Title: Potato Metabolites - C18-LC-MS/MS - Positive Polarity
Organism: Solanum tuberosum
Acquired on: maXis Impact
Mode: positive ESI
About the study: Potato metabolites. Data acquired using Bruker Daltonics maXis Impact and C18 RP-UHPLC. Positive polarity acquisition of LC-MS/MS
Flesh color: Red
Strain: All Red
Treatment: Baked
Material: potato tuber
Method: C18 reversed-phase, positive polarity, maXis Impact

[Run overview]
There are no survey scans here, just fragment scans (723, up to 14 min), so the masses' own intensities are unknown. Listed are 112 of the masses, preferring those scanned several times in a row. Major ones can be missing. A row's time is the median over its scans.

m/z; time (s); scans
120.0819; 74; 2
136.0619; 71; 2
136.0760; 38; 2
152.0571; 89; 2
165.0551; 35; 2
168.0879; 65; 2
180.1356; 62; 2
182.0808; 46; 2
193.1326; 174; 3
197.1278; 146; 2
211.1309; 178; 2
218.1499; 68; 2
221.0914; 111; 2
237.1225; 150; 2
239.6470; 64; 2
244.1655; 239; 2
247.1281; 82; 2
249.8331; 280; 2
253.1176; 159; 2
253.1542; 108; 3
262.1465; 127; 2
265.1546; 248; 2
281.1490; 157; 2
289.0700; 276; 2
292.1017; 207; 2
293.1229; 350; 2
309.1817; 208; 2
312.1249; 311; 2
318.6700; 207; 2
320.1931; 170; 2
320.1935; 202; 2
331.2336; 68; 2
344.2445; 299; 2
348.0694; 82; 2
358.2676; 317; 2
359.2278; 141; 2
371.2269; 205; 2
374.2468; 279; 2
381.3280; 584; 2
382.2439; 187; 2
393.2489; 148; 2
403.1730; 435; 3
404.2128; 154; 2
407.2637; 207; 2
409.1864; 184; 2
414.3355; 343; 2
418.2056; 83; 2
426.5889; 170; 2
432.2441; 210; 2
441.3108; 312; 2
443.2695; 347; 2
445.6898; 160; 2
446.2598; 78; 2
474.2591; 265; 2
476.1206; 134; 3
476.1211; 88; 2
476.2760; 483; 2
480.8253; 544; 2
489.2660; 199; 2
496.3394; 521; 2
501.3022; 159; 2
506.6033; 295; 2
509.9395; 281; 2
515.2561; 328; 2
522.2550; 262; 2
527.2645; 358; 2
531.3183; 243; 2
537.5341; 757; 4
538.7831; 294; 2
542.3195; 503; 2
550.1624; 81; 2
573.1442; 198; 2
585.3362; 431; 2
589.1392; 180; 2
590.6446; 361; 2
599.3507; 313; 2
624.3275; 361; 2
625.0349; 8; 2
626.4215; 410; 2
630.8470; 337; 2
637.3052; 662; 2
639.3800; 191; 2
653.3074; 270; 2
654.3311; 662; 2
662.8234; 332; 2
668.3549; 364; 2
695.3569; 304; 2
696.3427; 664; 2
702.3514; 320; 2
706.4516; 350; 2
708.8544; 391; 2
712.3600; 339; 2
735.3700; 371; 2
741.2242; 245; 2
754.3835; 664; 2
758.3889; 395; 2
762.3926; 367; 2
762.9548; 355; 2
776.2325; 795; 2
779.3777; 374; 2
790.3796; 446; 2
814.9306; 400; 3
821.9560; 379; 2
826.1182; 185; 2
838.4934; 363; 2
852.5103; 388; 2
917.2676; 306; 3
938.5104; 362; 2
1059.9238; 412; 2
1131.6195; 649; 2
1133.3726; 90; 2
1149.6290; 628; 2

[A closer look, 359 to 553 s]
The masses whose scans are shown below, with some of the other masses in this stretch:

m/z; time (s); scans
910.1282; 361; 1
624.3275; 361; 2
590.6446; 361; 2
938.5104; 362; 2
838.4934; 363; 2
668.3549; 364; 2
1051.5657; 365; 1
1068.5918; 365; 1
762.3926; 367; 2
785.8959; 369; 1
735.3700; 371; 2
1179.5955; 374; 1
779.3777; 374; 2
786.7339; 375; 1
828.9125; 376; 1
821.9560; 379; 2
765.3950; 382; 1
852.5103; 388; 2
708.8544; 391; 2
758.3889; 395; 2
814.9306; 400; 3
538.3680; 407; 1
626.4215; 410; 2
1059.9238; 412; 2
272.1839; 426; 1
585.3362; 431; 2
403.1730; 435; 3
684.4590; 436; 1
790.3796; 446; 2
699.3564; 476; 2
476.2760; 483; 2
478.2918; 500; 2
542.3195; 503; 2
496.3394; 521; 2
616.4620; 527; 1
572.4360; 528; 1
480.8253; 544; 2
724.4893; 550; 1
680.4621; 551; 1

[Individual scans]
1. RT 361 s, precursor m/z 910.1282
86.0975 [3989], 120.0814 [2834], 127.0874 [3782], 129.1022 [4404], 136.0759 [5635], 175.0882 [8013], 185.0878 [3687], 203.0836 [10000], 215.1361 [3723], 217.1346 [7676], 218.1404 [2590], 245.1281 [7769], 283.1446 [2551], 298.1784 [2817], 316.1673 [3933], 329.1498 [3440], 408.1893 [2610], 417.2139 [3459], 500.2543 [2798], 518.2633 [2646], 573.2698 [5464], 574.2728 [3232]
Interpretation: Low-mass fragments fit 127.0874 C6H11N2O+, 86.0975 C5H12N+. Commonly read as 86.0975 (leucine or isoleucine immonium), though other structures fit. Formula: undetermined. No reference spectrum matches.

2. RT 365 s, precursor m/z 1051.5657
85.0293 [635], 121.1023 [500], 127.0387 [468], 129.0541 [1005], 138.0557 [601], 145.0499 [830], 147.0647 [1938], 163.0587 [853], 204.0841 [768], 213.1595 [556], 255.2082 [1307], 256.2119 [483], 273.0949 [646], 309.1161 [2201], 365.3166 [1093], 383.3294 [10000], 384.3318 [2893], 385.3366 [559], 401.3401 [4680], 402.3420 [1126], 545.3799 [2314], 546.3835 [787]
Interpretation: Assigned product ions: 401.3401 C27H45O2+, 383.3294 C27H43O+, 309.1161 C12H21O9+. The ion is C51H87O22+. Estimated probability 0.99. Class: Steroids and steroid derivatives.

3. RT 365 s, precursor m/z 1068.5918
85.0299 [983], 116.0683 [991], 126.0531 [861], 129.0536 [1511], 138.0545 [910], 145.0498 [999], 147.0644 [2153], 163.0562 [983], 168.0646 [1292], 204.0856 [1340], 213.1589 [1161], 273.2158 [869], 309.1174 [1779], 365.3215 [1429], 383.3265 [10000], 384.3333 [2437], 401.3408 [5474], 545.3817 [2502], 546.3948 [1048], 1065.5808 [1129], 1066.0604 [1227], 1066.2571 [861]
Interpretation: Assigned product ions: 401.3408 C27H45O2+, 309.1174 C12H21O9+, 147.0644 C6H11O4+. Ion C51H90NO22+, likely [M+NH4]+ of C51H86O22; structure open. Much of the strong signal is not assigned to this ion.

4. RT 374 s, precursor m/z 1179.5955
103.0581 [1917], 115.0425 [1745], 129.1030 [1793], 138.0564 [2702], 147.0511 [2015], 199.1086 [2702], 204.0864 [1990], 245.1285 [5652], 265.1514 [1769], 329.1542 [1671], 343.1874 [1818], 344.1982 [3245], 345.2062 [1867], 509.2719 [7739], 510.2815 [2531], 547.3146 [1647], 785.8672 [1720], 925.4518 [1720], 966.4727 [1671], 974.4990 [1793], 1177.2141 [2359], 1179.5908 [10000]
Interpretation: Low-mass fragments fit 138.0564 C7H8NO2+. Formula: undetermined. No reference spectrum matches.

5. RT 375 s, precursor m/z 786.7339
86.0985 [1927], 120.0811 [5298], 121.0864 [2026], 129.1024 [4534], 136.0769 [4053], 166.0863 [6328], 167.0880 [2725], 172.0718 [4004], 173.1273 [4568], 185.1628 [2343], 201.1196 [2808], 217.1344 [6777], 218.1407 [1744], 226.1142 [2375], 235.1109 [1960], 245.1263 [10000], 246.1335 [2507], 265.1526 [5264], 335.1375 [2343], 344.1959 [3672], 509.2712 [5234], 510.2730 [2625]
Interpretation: Low-mass fragments fit 136.0769 C8H10NO+. Commonly read as 136.0769 (tyrosine immonium), though other structures fit. Formula: undetermined. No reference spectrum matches.

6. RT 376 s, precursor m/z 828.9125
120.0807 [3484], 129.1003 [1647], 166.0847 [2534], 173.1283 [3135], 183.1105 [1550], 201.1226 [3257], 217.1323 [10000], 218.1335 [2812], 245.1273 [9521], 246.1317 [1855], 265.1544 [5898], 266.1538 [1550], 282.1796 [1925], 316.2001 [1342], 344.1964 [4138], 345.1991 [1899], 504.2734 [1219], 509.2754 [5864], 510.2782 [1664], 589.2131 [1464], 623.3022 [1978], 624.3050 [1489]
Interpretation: Formula: undetermined. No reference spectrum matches.

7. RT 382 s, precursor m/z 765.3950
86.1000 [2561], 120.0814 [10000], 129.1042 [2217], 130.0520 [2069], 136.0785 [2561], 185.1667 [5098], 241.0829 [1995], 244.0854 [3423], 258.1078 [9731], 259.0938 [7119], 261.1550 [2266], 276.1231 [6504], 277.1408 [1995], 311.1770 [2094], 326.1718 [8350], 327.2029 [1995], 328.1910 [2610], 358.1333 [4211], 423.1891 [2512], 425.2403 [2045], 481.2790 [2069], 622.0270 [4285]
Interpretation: Formula: undetermined. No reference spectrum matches.

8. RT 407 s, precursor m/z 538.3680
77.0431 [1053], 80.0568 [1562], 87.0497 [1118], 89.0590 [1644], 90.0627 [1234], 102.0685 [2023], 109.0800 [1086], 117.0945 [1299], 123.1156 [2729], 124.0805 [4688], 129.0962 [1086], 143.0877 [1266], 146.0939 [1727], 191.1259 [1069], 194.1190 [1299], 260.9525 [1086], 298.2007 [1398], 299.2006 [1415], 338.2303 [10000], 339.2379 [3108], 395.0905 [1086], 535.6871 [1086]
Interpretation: Low-mass fragments fit 89.0590 C4H9O2+. Commonly read as 89.0590 (polyethylene glycol unit), though other structures fit. Formula: undetermined. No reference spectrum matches.

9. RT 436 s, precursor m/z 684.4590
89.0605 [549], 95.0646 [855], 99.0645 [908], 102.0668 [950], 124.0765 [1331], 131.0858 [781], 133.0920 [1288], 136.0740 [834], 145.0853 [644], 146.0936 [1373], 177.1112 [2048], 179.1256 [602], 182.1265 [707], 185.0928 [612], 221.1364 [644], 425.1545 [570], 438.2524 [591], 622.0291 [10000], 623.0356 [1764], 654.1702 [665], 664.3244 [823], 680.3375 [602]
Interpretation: Low-mass fragments fit 131.0858 C10H11+, 124.0765 C7H10NO+, 89.0605 C4H9O2+. Formula: undetermined. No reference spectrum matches.

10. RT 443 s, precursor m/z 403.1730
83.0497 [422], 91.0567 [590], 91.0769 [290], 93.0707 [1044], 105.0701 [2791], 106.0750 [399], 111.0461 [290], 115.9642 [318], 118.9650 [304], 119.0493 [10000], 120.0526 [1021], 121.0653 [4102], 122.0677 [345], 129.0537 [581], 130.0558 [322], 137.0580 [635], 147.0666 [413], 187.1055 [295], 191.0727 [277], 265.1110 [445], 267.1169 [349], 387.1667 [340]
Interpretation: Peaks explained: 121.0653 C8H9O+, 119.0493 C8H7O+, 105.0701 C8H9+. Ion C22H27O7+, likely [M+H]+ of C22H26O7; structure open. Estimated probability 0.92. Class: Benzene and substituted derivatives.
Chance of each structure for C22H26O7 [M+H]+: Cc1ccc(C2OC3COC(c4ccc(CO)cc4)OC3C(C(O)CO)O2)cc1 (in silico) (0.06); Cc1ccc(C2OCC3OC(c4ccc(CO)cc4)OC(C(O)CO)C3O2)cc1 (in silico) (0.04); Cc1ccc(C(=O)OCC(O)C(O)C(O)C2COC(c3ccc(C)cc3)O2)cc1 (in silico) (0.04); none of these (0.86)

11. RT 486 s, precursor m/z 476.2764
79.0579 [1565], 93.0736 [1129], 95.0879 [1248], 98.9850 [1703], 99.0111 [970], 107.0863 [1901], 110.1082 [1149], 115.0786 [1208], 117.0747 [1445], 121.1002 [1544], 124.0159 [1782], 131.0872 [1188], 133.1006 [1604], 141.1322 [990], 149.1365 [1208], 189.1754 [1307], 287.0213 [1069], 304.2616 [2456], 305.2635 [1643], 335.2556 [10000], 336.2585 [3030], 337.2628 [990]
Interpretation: Lipid: LPE 18:3 (C23H42NO7P, [M+H]+). The chain is known only by its carbons and double bonds.

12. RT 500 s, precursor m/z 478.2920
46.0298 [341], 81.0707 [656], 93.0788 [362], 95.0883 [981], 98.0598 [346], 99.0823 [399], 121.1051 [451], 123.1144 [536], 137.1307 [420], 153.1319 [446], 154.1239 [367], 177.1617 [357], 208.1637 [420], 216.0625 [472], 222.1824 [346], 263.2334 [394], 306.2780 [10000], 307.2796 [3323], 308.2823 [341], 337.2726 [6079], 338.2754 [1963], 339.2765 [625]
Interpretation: [M+H]+ of LPE 18:2, C23H44NO7P (rule-based lipid annotation).

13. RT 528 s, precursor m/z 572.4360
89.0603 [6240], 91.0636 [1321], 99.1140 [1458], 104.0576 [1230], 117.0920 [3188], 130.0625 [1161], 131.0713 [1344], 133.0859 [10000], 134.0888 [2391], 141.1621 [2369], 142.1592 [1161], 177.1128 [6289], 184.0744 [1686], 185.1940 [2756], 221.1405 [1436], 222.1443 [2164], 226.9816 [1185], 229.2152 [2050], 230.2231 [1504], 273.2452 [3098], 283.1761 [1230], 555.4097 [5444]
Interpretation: Fragment formulas: 555.4097 C28H59O10+, 177.1128 C8H17O4+, 133.0859 C6H13O3+, 89.0603 C4H9O2+. The ion is C28H62NO10+. Estimated probability 0.99. Class: Organooxygen compounds.

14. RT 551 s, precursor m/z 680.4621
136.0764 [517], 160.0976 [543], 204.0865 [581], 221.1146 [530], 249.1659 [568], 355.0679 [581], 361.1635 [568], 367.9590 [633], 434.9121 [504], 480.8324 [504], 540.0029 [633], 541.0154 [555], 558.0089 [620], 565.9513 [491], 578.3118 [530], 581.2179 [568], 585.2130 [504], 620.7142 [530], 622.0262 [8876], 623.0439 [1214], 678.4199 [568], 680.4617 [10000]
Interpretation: Low-mass fragments fit 160.0976 C7H14NO3+, 136.0764 C8H10NO+. Formula: undetermined. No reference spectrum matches.

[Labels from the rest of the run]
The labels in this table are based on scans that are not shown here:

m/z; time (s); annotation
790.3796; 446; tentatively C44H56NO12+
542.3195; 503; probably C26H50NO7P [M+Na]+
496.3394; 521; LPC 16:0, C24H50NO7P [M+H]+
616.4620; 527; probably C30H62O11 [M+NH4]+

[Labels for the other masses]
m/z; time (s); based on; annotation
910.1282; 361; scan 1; unassigned
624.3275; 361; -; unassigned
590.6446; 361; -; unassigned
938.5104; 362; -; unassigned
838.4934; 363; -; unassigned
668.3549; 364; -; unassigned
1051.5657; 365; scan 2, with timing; probably [M+H]+ of the molecule that gives 1068.5918 (C51H86O22)
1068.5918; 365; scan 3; probably C51H86O22 [M+NH4]+ (the spectrum may be mixed)
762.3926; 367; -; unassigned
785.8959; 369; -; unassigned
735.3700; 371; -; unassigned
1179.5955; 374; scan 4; unassigned
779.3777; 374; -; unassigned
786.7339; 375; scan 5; unassigned
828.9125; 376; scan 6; unassigned
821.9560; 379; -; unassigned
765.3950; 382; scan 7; unassigned
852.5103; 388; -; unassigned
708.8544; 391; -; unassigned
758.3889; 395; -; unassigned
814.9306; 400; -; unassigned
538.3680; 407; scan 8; unassigned
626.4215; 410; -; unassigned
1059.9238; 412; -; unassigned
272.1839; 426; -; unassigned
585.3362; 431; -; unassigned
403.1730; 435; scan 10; probably C22H26O7 [M+H]+
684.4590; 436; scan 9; unassigned
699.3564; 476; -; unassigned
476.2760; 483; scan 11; LPE 18:3, C23H42NO7P [M+H]+
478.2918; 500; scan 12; LPE 18:2, C23H44NO7P [M+H]+
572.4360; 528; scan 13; C28H62NO10+
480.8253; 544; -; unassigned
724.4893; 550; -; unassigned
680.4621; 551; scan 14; unassigned

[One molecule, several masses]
- At 365 s, 2 masses probably come from one molecule, C51H86O22: 1068.5918 [M+NH4]+ and 1051.5657 [M+H]+.